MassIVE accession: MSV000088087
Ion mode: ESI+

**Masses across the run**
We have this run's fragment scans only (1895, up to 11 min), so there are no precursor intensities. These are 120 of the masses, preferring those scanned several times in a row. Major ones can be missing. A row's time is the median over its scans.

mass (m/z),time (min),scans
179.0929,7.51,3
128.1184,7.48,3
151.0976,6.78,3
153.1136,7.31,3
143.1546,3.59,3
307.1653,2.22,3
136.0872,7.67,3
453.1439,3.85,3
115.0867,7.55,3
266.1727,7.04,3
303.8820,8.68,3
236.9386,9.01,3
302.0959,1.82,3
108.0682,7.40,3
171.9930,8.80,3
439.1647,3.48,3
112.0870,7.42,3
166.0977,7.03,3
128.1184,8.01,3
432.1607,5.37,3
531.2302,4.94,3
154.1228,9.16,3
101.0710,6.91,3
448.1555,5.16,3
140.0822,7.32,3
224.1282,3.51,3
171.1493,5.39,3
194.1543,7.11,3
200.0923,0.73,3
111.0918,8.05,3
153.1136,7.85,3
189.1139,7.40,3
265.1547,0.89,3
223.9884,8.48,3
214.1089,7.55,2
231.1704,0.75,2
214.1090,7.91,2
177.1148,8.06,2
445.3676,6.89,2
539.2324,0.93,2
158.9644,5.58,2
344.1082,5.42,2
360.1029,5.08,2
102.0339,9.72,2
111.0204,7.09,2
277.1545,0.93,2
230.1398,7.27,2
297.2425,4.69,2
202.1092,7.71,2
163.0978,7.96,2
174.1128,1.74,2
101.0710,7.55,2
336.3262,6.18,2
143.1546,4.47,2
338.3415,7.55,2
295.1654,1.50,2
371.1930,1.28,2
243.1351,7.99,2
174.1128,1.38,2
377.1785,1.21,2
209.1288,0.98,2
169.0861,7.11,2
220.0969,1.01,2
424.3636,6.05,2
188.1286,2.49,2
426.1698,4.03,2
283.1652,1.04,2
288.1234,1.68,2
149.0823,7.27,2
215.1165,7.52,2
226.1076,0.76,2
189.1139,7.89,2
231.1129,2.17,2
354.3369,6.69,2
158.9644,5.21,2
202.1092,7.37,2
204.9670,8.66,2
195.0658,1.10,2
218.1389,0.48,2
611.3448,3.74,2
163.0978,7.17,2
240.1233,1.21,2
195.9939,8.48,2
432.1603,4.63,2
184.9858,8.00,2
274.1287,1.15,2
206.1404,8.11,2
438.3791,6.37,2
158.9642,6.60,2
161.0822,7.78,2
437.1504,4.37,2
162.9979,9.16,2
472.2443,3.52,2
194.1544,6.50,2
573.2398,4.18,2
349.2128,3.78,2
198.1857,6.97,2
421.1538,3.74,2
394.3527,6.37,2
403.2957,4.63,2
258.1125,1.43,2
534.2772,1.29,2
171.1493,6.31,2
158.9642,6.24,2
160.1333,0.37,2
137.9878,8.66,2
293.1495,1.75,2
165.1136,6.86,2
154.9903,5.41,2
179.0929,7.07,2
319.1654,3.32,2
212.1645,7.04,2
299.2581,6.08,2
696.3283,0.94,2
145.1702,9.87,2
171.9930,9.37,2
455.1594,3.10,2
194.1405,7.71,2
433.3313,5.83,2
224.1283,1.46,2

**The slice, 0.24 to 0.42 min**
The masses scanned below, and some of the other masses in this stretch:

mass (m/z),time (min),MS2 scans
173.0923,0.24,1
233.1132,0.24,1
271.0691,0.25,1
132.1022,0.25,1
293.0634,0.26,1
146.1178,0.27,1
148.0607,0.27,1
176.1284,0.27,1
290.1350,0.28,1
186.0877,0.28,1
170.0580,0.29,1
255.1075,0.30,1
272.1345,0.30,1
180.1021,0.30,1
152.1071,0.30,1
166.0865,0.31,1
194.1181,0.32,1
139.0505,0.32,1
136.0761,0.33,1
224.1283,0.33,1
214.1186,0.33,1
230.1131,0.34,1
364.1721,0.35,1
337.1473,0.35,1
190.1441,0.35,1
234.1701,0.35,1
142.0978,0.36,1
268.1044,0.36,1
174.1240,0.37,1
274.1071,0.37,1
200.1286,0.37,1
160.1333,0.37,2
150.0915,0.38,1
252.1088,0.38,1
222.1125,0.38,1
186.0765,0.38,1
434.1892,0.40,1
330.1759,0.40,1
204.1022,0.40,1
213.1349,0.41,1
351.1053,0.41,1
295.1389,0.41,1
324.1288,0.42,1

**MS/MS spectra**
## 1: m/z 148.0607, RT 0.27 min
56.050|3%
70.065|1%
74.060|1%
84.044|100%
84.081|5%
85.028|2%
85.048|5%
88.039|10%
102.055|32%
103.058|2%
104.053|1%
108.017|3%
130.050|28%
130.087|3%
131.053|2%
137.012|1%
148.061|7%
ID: glutamic acid, C5H9NO4, [M+H]+, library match (level 2). SMILES NC(CCC(=O)O)C(=O)O. Belongs to Carboxylic acids and derivatives.
Fragment ions:
56.050: C3H6N+ (C2H4O4 lost)
84.044: C4H6NO+ (CH2O2 + H2O lost)
85.028: C4H5O2+ (CH5NO2 lost)
102.055: C4H8NO2+ (CH2O2 lost)
130.050: C5H8NO3+ (H2O lost)
148.061: C5H10NO4+ (precursor)

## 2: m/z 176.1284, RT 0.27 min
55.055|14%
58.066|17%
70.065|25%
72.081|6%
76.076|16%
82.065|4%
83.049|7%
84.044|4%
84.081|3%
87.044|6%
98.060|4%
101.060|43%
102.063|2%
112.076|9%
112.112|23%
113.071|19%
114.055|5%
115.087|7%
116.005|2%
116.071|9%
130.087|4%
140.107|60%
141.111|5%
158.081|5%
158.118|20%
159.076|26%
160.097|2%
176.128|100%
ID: Ion C8H18NO3+, likely [M+H]+ of C8H17NO3; structure open. Estimated probability 0.97.
Ranked candidates for C8H17NO3 [M+H]+:
5-(2-hydroxypropylamino)pentanoic acid, CC(O)CNCCCCC(=O)O: 0.33
5-(1-hydroxypropan-2-ylamino)pentanoic acid, CC(CO)NCCCCC(=O)O: 0.06
other: 0.61
Fragment ions:
55.055: C4H7+
58.066: C3H8N+
70.065: C4H8N+
72.081: C4H10N+
76.076: C3H10NO+
82.065: C5H8N+
83.049: C5H7O+
84.044: C4H6NO+
84.081: C5H10N+ (C3H8O3 lost)
87.044: C4H7O2+ (C4H11NO lost)
98.060: C5H8NO+
101.060: C5H9O2+ (C3H9NO lost)
112.076: C6H10NO+
112.112: C7H14N+ (CH2O2 + H2O lost)
114.055: C5H8NO2+
116.071: C5H10NO2+ (C3H8O lost)
130.087: C6H12NO2+ (C2H6O lost)
140.107: C8H14NO+ (2 H2O lost)
158.118: C8H16NO2+ (H2O lost)
160.097: C7H14NO3+ (CH4 lost)
176.128: C8H18NO3+ (precursor)

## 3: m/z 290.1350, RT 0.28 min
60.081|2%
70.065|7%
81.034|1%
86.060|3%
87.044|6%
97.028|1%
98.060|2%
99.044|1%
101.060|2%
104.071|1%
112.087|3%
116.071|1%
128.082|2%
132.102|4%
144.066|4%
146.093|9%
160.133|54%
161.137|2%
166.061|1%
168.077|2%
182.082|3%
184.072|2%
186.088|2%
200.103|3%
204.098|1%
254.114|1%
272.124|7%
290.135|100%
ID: Ion formula probably C11H20N3O6+. Estimated probability 0.77.
Fragment ions:
70.065: C4H8N+
86.060: C4H8NO+
87.044: C4H7O2+
112.087: C5H10N3+
132.102: C6H14NO2+
144.066: C6H10NO3+
146.093: C5H12N3O2+
160.133: C8H18NO2+
182.082: C9H12NO3+
200.103: C8H14N3O3+ (C3H6O3 lost)
272.124: C11H18N3O5+ (H2O lost)
290.135: C11H20N3O6+ (precursor)

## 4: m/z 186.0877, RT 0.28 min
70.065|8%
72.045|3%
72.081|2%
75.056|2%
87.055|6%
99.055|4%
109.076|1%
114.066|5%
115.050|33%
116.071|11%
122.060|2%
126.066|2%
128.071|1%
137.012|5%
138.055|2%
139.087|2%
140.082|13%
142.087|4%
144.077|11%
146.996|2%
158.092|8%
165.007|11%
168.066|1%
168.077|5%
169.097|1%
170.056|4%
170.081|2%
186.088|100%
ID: Ion formula probably C7H12N3O3+. Estimated probability 0.56.
Fragment ions:
70.065: C4H8N+
72.045: C3H6NO+
72.081: C4H10N+
75.056: C2H7N2O+
87.055: C3H7N2O+ (C4H5NO2 lost)
99.055: C4H7N2O+ (C3H5NO2 lost)
114.066: C4H8N3O+ (C3H4O2 lost)
115.050: C4H7N2O2+ (C3H5NO lost)
116.071: C5H10NO2+ (C2H2N2O lost)
126.066: C5H8N3O+ (C2H4O2 lost)
128.071: C6H10NO2+ (CH2N2O lost)
140.082: C6H10N3O+ (CH2O2 lost)
144.077: C5H10N3O2+ (C2H2O lost)
158.092: C6H12N3O2+ (CO lost)
168.077: C7H10N3O2+ (H2O lost)
170.056: C6H8N3O3+ (CH4 lost)
186.088: C7H12N3O3+ (precursor)

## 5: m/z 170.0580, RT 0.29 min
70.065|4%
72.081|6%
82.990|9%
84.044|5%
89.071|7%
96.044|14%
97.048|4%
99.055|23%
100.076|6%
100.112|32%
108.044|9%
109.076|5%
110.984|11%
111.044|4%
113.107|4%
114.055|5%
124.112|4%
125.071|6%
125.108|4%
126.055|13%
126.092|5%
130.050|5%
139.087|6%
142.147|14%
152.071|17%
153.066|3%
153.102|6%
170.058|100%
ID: Ion formula probably C6H13KNO2+. This ion alone may not settle the call.

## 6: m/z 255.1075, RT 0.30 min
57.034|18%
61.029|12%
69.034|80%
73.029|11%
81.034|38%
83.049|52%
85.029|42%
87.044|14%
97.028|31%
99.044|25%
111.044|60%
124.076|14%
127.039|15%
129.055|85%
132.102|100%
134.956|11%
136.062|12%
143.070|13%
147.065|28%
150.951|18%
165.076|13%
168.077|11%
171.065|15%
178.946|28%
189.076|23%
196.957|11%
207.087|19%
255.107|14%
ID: Ion C9H19O8+, likely [M+H]+ of C9H18O8; structure open. Estimated probability 0.92.
Ranked candidates for C9H18O8 [M+H]+:
O=C(CCO)OCC(O)C(O)C(O)C(O)CO (in silico): 0.10
CC(O)C(=O)OCC(O)C(O)C(O)C(O)CO: 0.07
CC(OCC(O)C(O)C(O)C(O)CO)C(=O)O: 0.04
OCC(O)C(O)C1OC(CO)C(O)C(O)C1O: 0.03
other: 0.76
Fragment ions:
57.034: C3H5O+
61.029: C2H5O2+
69.034: C4H5O+
73.029: C3H5O2+
81.034: C5H5O+
83.049: C5H7O+
85.029: C4H5O2+
87.044: C4H7O2+
97.028: C5H5O2+
99.044: C5H7O2+
111.044: C6H7O2+
127.039: C6H7O3+
129.055: C6H9O3+
143.070: C7H11O3+
147.065: C6H11O4+
165.076: C6H13O5+ (C3H6O3 lost)
171.065: C8H11O4+
189.076: C8H13O5+
207.087: C8H15O6+ (CH4O2 lost)
255.107: C9H19O8+ (precursor)

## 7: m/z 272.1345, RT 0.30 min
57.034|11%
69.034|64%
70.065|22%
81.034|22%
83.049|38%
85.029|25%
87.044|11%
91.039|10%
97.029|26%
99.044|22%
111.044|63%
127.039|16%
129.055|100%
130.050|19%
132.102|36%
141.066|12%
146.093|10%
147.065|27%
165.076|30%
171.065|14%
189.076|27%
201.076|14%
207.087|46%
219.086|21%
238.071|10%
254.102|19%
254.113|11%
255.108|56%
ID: Comes out with scan 6, and together they fit one molecule, C9H18O8, as [M+H]+ there and [M+NH4]+ here. That would make the ion C9H22NO8+.
Fragment ions:
57.034: C3H5O+
69.034: C4H5O+
81.034: C5H5O+
83.049: C5H7O+
85.029: C4H5O2+
87.044: C4H7O2+
91.039: C3H7O3+
97.029: C5H5O2+
99.044: C5H7O2+
111.044: C6H7O2+
127.039: C6H7O3+
129.055: C6H9O3+
147.065: C6H11O4+
165.076: C6H13O5+
171.065: C8H11O4+
189.076: C8H13O5+
201.076: C9H13O5+
207.087: C8H15O6+
219.086: C9H15O6+ (2 H2O + NH3 lost)
255.108: C9H19O8+ (NH3 lost)

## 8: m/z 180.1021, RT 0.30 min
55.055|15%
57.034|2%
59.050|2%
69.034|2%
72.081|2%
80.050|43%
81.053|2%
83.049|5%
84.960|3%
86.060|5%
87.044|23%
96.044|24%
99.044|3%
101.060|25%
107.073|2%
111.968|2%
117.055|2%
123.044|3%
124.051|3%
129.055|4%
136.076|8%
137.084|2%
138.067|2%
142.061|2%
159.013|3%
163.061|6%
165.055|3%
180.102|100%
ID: Composition C10H14NO2+; not identified further. Estimated probability 0.99.
Ranked candidates for C10H14NO2 [M]+:
carboxybutylpyridinium, O=C(O)CCCC[n+]1ccccc1: 0.26
other: 0.74
Fragment ions:
55.055: C4H7+
57.034: C3H5O+
59.050: C3H7O+
69.034: C4H5O+
72.081: C4H10N+
80.050: C5H6N+
83.049: C5H7O+ (C5H7NO lost)
86.060: C4H8NO+ (C6H6O lost)
87.044: C4H7O2+ (C6H7N lost)
96.044: C5H6NO+ (C5H8O lost)
99.044: C5H7O2+ (C5H7N lost)
101.060: C5H9O2+ (C5H5N lost)
123.044: C7H7O2+ (C3H7N lost)
136.076: C8H10NO+ (C2H4O lost)
180.102: C10H14NO2+ (precursor)

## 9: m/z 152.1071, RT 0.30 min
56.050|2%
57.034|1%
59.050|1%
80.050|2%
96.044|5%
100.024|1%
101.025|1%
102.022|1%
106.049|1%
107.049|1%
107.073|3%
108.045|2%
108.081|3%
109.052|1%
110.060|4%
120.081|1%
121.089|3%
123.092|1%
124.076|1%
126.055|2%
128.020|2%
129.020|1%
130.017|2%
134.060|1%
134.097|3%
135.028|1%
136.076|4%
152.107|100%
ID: Ion C9H14NO+, likely [M+H]+ of C9H13NO; structure open. Estimated probability 0.71.
Ranked candidates for C9H13NO [M+H]+:
CC1CC(=O)C2=C1CCCN2: 0.10
other: 0.90
Fragment ions:
56.050: C3H6N+ (C6H8O lost)
57.034: C3H5O+ (C6H9N lost)
59.050: C3H7O+ (C6H7N lost)
80.050: C5H6N+ (C4H8O lost)
96.044: C5H6NO+ (C4H8 lost)
107.073: C7H9N+•
108.045: C6H6NO+ (C3H8 lost)
108.081: C7H10N+ (C2H4O lost)
109.052: C6H7NO+•
110.060: C6H8NO+ (C3H6 lost)
120.081: C8H10N+ (CH4O lost)
121.089: C8H11N+•
124.076: C7H10NO+ (C2H4 lost)
134.097: C9H12N+ (H2O lost)
136.076: C8H10NO+ (CH4 lost)
152.107: C9H14NO+ (precursor)

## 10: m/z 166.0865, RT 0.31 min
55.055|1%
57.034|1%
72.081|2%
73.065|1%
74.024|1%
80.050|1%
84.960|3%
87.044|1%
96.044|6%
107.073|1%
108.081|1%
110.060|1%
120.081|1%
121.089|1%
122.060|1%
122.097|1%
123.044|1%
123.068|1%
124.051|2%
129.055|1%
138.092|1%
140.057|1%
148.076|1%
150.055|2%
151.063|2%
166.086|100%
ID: Ion C9H12NO2+, likely [M+H]+ of C9H11NO2; structure open. Estimated probability 0.72.
Ranked candidates for C9H11NO2 [M+H]+:
4-(Dimethylamino)benzoic acid, CN(C)c1ccc(C(=O)O)cc1: 0.17
other: 0.83
Fragment ions:
55.055: C4H7+
57.034: C3H5O+
73.065: C4H9O+ (C5H3NO lost)
74.024: C2H4NO2+ (C7H8 lost)
80.050: C5H6N+ (C4H6O2 lost)
87.044: C4H7O2+ (C5H5N lost)
96.044: C5H6NO+ (C4H6O lost)
107.073: C7H9N+•
108.081: C7H10N+ (C2H2O2 lost)
110.060: C6H8NO+ (C3H4O lost)
120.081: C8H10N+ (CH2O2 lost)
121.089: C8H11N+•
122.060: C7H8NO+ (C2H4O lost)
122.097: C8H12N+ (CO2 lost)
123.044: C7H7O2+ (C2H5N lost)
138.092: C8H12NO+ (CO lost)
148.076: C9H10NO+ (H2O lost)
150.055: C8H8NO2+ (CH4 lost)
151.063: C8H9NO2+•
166.086: C9H12NO2+ (precursor)

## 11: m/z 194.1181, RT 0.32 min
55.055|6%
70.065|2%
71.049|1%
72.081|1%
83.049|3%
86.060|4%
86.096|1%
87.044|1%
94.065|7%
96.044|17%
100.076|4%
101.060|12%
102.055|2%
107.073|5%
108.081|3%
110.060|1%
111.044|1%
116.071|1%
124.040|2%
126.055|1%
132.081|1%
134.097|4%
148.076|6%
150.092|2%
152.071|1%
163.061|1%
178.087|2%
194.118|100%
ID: Composition C11H16NO2+; not identified further. Estimated probability 0.93.
Fragment ions:
55.055: C4H7+
70.065: C4H8N+
71.049: C4H7O+
72.081: C4H10N+
83.049: C5H7O+
86.060: C4H8NO+
86.096: C5H12N+
87.044: C4H7O2+
94.065: C6H8N+
96.044: C5H6NO+ (C6H10O lost)
100.076: C5H10NO+ (C6H6O lost)
101.060: C5H9O2+ (C6H7N lost)
102.055: C4H8NO2+ (C7H8 lost)
107.073: C7H9N+•
108.081: C7H10N+ (C4H6O2 lost)
110.060: C6H8NO+ (C5H8O lost)
111.044: C6H7O2+ (C5H9N lost)
116.071: C5H10NO2+ (C6H6 lost)
124.040: C6H6NO2+ (C5H10 lost)
126.055: C6H8NO2+ (C5H8 lost)
132.081: C9H10N+ (C2H6O2 lost)
134.097: C9H12N+ (C2H4O2 lost)
148.076: C9H10NO+ (C2H6O lost)
150.092: C9H12NO+ (C2H4O lost)
152.071: C8H10NO2+ (C3H6 lost)
178.087: C10H12NO2+ (CH4 lost)
194.118: C11H16NO2+ (precursor)

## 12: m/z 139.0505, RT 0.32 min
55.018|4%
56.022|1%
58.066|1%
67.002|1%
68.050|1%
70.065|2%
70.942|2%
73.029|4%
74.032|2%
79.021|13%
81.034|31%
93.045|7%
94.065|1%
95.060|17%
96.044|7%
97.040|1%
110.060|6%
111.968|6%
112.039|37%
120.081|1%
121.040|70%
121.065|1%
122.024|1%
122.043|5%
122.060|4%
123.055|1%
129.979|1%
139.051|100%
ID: Ion C6H7N2O2+, likely [M+H]+ of C6H6N2O2; structure open. A better scan would help confirm this. Estimated probability 0.88.
Ranked candidates for C6H6N2O2 [M+H]+:
2-aminonicotinic acid, Nc1ncccc1C(=O)O: 0.08
Urocanic acid, O=C(O)C=Cc1cnc[nH]1: 0.07
other: 0.85
Fragment ions:
55.018: C3H3O+ (C3H4N2O lost)
73.029: C3H5O2+ (C3H2N2 lost)
81.034: C5H5O+ (CH2N2O lost)
93.045: C5H5N2+ (CH2O2 lost)
95.060: C5H7N2+ (CO2 lost)
96.044: C5H6NO+ (HNCO lost)
112.039: C5H6NO2+ (HCN lost)
121.040: C6H5N2O+ (H2O lost)
139.051: C6H7N2O2+ (precursor)

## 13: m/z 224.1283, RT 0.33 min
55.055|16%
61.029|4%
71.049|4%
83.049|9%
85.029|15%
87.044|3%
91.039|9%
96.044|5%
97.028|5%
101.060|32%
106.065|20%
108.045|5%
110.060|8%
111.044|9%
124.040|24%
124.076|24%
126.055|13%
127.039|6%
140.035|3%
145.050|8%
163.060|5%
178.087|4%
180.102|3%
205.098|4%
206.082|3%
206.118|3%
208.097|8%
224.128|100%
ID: Formula only (level 4): ion C12H18NO3+; adduct uncertain.
Fragment ions:
55.055: C4H7+
61.029: C2H5O2+
71.049: C4H7O+
83.049: C5H7O+
85.029: C4H5O2+
87.044: C4H7O2+
91.039: C3H7O3+
96.044: C5H6NO+
97.028: C5H5O2+
101.060: C5H9O2+
106.065: C7H8N+
108.045: C6H6NO+
110.060: C6H8NO+
111.044: C6H7O2+
124.040: C6H6NO2+
124.076: C7H10NO+
126.055: C6H8NO2+ (C6H10O lost)
127.039: C6H7O3+ (C6H11N lost)
140.035: C6H6NO3+ (C6H12 lost)
178.087: C10H12NO2+ (C2H6O lost)
180.102: C10H14NO2+ (C2H4O lost)
206.118: C12H16NO2+ (H2O lost)
208.097: C11H14NO3+ (CH4 lost)
224.128: C12H18NO3+ (precursor)

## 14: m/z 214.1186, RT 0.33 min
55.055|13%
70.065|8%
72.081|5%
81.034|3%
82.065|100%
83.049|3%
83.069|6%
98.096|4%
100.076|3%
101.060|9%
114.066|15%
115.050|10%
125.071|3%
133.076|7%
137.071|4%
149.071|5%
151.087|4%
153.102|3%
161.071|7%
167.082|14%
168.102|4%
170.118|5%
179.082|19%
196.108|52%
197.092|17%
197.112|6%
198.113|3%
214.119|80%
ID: Composition C9H16N3O3+; not identified further. Estimated probability 0.98.
Fragment ions:
55.055: C4H7+
70.065: C4H8N+
72.081: C4H10N+
82.065: C5H8N+
98.096: C6H12N+
101.060: C5H9O2+
114.066: C4H8N3O+
115.050: C4H7N2O2+ (C5H9NO lost)
133.076: C8H9N2+
137.071: C7H9N2O+ (C2H7NO2 lost)
149.071: C8H9N2O+
151.087: C8H11N2O+ (CH5NO2 lost)
161.071: C9H9N2O+ (2 H2O + NH3 lost)
167.082: C8H11N2O2+ (CH5NO lost)
179.082: C9H11N2O2+ (H2O + NH3 lost)
196.108: C9H14N3O2+ (H2O lost)
197.092: C9H13N2O3+ (NH3 lost)
214.119: C9H16N3O3+ (precursor)

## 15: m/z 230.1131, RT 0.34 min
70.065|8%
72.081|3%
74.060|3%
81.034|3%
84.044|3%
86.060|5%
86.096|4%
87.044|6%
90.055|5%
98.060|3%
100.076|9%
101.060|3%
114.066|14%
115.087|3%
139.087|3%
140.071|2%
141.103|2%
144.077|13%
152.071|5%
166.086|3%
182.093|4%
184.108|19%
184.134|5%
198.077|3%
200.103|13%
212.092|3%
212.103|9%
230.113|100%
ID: Ion formula probably C9H16N3O4+. A better scan would help confirm this. Estimated probability 0.89.
Fragment ions:
70.065: C4H8N+
72.081: C4H10N+
74.060: C3H8NO+
81.034: C5H5O+
84.044: C4H6NO+
86.060: C4H8NO+
86.096: C5H12N+
87.044: C4H7O2+
90.055: C3H8NO2+
98.060: C5H8NO+
100.076: C5H10NO+
101.060: C5H9O2+
114.066: C4H8N3O+
115.087: C5H11N2O+
139.087: C7H11N2O+ (C2H5NO3 lost)
140.071: C7H10NO2+ (C2H6N2O2 lost)
141.103: C7H13N2O+ (C2H3NO3 lost)
144.077: C5H10N3O2+ (C4H6O2 lost)
152.071: C8H10NO2+ (CH6N2O2 lost)
182.093: C8H12N3O2+ (CH4O2 lost)
184.108: C8H14N3O2+ (CH2O2 lost)
200.103: C8H14N3O3+ (CH2O lost)
212.103: C9H14N3O3+ (H2O lost)
230.113: C9H16N3O4+ (precursor)

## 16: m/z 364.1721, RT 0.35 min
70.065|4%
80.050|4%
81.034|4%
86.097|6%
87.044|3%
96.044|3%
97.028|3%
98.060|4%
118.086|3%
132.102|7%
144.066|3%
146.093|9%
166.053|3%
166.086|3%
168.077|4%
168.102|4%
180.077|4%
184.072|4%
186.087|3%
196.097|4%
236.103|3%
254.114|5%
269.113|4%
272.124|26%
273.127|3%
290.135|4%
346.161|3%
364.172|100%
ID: Losses from the precursor: H2O to 346.161. Tentative formulas, best first: C14H26N3O8+, score 0.76. If right, neutral C14H25N3O8, [M+H]+. Assuming C14H26N3O8+: assigned product ions: 346.161 C14H24N3O7+, 290.135 C11H20N3O6+, 272.124 C11H18N3O5+, 269.113 C12H17N2O5+, 254.114 C11H16N3O4+, 236.103 C11H14N3O3+, 196.097 C10H14NO3+, 186.087 C7H12N3O3+, 180.077 C8H10N3O2+, 168.102 C9H14NO2+, 168.077 C7H10N3O2+, 166.086 C9H12NO2+, 146.093 C5H12N3O2+, 144.066 C6H10NO3+, 132.102 C6H14NO2+, 118.086 C5H12NO2+, 98.060 C5H8NO+, 97.028 C5H5O2+, 96.044 C5H6NO+, 87.044 C4H7O2+, 86.097 C5H12N+, 81.034 C5H5O+, 80.050 C5H6N+, 70.065 C4H8N+. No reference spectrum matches.

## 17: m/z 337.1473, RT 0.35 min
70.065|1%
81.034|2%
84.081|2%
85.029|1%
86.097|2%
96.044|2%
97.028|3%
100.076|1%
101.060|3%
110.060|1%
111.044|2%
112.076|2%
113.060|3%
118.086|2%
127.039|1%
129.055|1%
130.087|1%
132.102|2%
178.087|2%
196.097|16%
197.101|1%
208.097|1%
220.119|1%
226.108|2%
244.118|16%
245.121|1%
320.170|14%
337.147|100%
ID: Small ions: 132.102 C6H14NO2+, 130.087 C6H12NO2+, 129.055 C6H9O3+, 127.039 C6H7O3+, 118.086 C5H12NO2+, 113.060 C6H9O2+, 112.076 C6H10NO+, 111.044 C6H7O2+, 110.060 C6H8NO+, 101.060 C5H9O2+, 100.076 C5H10NO+, 97.028 C5H5O2+, 96.044 C5H6NO+, 86.097 C5H12N+, 85.029 C4H5O2+, 84.081 C5H10N+, 81.034 C5H5O+, 70.065 C4H8N+. Formula: undetermined. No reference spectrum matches.

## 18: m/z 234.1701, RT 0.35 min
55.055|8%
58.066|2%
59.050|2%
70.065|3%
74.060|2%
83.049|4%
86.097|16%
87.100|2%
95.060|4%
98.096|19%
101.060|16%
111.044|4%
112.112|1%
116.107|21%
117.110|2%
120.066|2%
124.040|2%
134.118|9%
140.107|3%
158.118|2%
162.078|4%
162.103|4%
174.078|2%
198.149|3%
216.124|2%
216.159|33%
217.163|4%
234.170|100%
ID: Ion C11H24NO4+, likely [M+H]+ of C11H23NO4; structure open. Estimated probability 0.96.
Ranked candidates for C11H23NO4 [M+H]+:
CC(O)CN(CCCCC(=O)O)CC(C)O (in silico): 0.11
other: 0.89
Fragment ions:
55.055: C4H7+
58.066: C3H8N+
59.050: C3H7O+
70.065: C4H8N+
74.060: C3H8NO+
83.049: C5H7O+
86.097: C5H12N+
98.096: C6H12N+
101.060: C5H9O2+
111.044: C6H7O2+
112.112: C7H14N+
116.107: C6H14NO+
120.066: C4H10NO3+
134.118: C6H16NO2+
140.107: C8H14NO+
158.118: C8H16NO2+ (C3H8O2 lost)
198.149: C11H20NO2+ (2 H2O lost)
216.159: C11H22NO3+ (H2O lost)
234.170: C11H24NO4+ (precursor)

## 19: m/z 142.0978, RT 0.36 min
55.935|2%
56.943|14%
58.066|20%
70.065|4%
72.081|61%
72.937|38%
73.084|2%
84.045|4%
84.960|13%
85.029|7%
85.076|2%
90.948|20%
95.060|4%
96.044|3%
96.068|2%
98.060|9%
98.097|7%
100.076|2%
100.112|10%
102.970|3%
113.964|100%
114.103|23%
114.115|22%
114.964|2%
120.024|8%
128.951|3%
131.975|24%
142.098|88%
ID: Composition C6H12N3O+; not identified further. A better scan would help confirm this. Much of the strong signal is not assigned to this ion.

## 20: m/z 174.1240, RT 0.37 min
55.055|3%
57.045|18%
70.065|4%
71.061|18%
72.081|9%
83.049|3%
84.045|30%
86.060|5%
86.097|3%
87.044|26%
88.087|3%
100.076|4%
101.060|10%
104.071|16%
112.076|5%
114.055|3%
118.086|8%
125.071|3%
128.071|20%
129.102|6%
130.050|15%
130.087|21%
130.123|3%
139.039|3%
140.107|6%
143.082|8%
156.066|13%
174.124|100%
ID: Ion C7H16N3O2+, likely [M+H]+ of C7H15N3O2; structure open. Estimated probability 0.93.
Ranked candidates for C7H15N3O2 [M+H]+:
CN=C(NC)NCCCC(=O)O (in silico): 0.21
other: 0.79
Fragment ions:
55.055: C4H7+
57.045: C2H5N2+
70.065: C4H8N+
71.061: C3H7N2+
72.081: C4H10N+
83.049: C5H7O+ (C2H9N3O lost)
84.045: C4H6NO+ (C3H10N2O lost)
86.060: C4H8NO+ (C3H8N2O lost)
86.097: C5H12N+ (C2H4N2O2 lost)
87.044: C4H7O2+ (C3H9N3 lost)
88.087: C3H10N3+ (C4H6O2 lost)
100.076: C5H10NO+ (C2H6N2O lost)
101.060: C5H9O2+ (C2H7N3 lost)
104.071: C4H10NO2+ (C3H6N2 lost)
112.076: C6H10NO+ (CH6N2O lost)
114.055: C5H8NO2+ (C2H8N2 lost)
118.086: C5H12NO2+ (C2H4N2 lost)
125.071: C6H9N2O+
128.071: C6H10NO2+ (CH6N2 lost)
129.102: C6H13N2O+ (CH3NO lost)
130.087: C6H12NO2+ (CH4N2 lost)
143.082: C6H11N2O2+ (CH5N lost)
174.124: C7H16N3O2+ (precursor)

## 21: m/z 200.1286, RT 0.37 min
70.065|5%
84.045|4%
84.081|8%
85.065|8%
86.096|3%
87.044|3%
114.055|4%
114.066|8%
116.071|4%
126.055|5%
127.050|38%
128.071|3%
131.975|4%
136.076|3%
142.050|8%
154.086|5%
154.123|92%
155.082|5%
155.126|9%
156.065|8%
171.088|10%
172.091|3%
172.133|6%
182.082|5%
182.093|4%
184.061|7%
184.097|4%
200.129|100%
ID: Ion C10H18NO3+, likely [M+H]+ of C10H17NO3; structure open. Estimated probability 0.81.
Fragment ions:
70.065: C4H8N+
84.045: C4H6NO+
84.081: C5H10N+
85.065: C5H9O+
114.055: C5H8NO2+ (C5H10O lost)
116.071: C5H10NO2+ (C5H8O lost)
126.055: C6H8NO2+ (C4H10O lost)
142.050: C6H8NO3+ (C4H10 lost)
154.086: C8H12NO2+ (C2H6O lost)
154.123: C9H16NO+ (CH2O2 lost)
156.065: C7H10NO3+ (C3H8 lost)
172.133: C9H18NO2+ (CO lost)
184.097: C9H14NO3+ (CH4 lost)
200.129: C10H18NO3+ (precursor)

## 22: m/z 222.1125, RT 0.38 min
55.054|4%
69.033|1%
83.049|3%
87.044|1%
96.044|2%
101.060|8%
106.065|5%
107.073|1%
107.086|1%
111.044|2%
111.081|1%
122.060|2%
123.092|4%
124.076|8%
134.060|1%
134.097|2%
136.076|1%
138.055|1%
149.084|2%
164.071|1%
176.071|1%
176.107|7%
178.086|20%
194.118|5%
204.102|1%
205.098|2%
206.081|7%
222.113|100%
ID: Ion C12H16NO3+, likely [M+H]+ of C12H15NO3; structure open. Estimated probability 0.73.
Fragment ions:
55.054: C4H7+
69.033: C4H5O+
83.049: C5H7O+
87.044: C4H7O2+
96.044: C5H6NO+
101.060: C5H9O2+
106.065: C7H8N+
107.086: C8H11+
111.044: C6H7O2+
111.081: C7H11O+
122.060: C7H8NO+
124.076: C7H10NO+ (C5H6O2 lost)
134.060: C8H8NO+ (C4H8O2 lost)
134.097: C9H12N+ (C3H4O3 lost)
136.076: C8H10NO+ (C4H6O2 lost)
138.055: C7H8NO2+ (C5H8O lost)
149.084: C9H11NO+•
164.071: C9H10NO2+ (C3H6O lost)
176.071: C10H10NO2+ (C2H6O lost)
176.107: C11H14NO+ (CH2O2 lost)
178.086: C10H12NO2+ (C2H4O lost)
194.118: C11H16NO2+ (CO lost)
204.102: C12H14NO2+ (H2O lost)
206.081: C11H12NO3+ (CH4 lost)
222.113: C12H16NO3+ (precursor)

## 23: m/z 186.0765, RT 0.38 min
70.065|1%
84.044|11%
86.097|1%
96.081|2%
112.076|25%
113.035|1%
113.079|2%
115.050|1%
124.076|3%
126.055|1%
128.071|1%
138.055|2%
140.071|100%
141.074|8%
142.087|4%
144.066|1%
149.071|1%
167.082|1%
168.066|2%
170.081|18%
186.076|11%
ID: Composition C8H12NO4+; not identified further. Estimated probability 1.00.
Ranked candidates for C8H11NO4 [M+H]+:
1-(2-oxopropanoyl)pyrrolidine-2-carboxylic acid, CC(=O)C(=O)N1CCCC1C(=O)O: 0.23
other: 0.77
Fragment ions:
84.044: C4H6NO+
112.076: C6H10NO+ (C2H2O3 lost)
140.071: C7H10NO2+ (CH2O2 lost)
142.087: C7H12NO2+ (CO2 lost)
186.076: C8H12NO4+ (precursor)

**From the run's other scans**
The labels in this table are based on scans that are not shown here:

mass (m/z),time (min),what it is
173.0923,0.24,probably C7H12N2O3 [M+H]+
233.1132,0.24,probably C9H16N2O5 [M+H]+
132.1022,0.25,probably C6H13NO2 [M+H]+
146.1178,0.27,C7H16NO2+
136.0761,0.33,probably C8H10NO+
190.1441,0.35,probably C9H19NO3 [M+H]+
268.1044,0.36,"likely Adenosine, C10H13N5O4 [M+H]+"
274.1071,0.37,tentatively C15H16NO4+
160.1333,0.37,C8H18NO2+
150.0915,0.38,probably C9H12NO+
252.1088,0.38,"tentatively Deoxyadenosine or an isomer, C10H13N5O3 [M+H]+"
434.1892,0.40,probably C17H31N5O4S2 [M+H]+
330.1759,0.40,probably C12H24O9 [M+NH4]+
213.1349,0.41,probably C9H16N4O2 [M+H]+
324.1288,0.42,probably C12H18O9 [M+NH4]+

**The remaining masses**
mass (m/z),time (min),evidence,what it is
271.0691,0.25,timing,probably [M+K]+ of the molecule that gives 233.1132 (C9H16N2O5)
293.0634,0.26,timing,probably [M+K]+ of the molecule that gives 255.1075 (C9H18O8)
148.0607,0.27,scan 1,"putatively glutamic acid, C5H9NO4 [M+H]+"
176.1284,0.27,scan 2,probably C8H17NO3 [M+H]+
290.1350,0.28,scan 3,tentatively C11H20N3O6+
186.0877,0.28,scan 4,tentatively C7H12N3O3+
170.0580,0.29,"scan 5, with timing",probably [M+K]+ of the molecule that gives 132.1022 (C6H13NO2)
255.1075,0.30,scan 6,probably C9H18O8 [M+H]+
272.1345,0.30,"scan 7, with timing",probably [M+NH4]+ of the molecule that gives 255.1075 (C9H18O8)
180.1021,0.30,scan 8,C10H14NO2+
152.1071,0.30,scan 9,probably C9H13NO [M+H]+
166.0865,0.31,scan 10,probably C9H11NO2 [M+H]+
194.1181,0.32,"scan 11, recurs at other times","C11H16NO2+ (perhaps background, or a peak's tail)"
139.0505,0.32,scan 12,probably C6H6N2O2 [M+H]+
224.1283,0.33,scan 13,C12H18NO3+
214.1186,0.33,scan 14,C9H16N3O3+
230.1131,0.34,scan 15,tentatively C9H16N3O4+
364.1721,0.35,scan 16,unlabelled
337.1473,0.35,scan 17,unlabelled
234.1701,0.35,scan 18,probably C11H23NO4 [M+H]+
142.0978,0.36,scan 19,probably C6H12N3O+ (the spectrum may be mixed)
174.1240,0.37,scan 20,probably C7H15N3O2 [M+H]+
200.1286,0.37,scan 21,probably C10H17NO3 [M+H]+
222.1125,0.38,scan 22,probably C12H15NO3 [M+H]+
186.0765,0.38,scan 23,C8H12NO4+
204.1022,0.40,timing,probably [M+H-H2O]+ of the molecule that gives 222.1125 (C12H15NO3)
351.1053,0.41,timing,probably [M+K]+ of the molecule that gives 330.1759 (C12H24O9)
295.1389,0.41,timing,probably [M+H-H2O]+ of the molecule that gives 330.1759 (C12H24O9)

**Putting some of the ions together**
- At 0.24 min, 2 masses probably come from one molecule, C9H16N2O5: 233.1132 [M+H]+ and 271.0691 [M+K]+.
- At 0.25 min, 2 masses probably come from one molecule, C6H13NO2: 132.1022 [M+H]+ and 170.0580 [M+K]+.
- At 0.30 min, 3 masses probably come from one molecule, C9H18O8: 255.1075 [M+H]+, 272.1345 [M+NH4]+ and 293.0634 [M+K]+.
- At 0.38 min, 2 masses probably come from one molecule, C12H15NO3: 222.1125 [M+H]+ and 204.1022 [M+H-H2O]+.
- At 0.40 min, 3 masses probably come from one molecule, C12H24O9: 330.1759 [M+NH4]+, 351.1053 [M+K]+ and 295.1389 [M+H-H2O]+.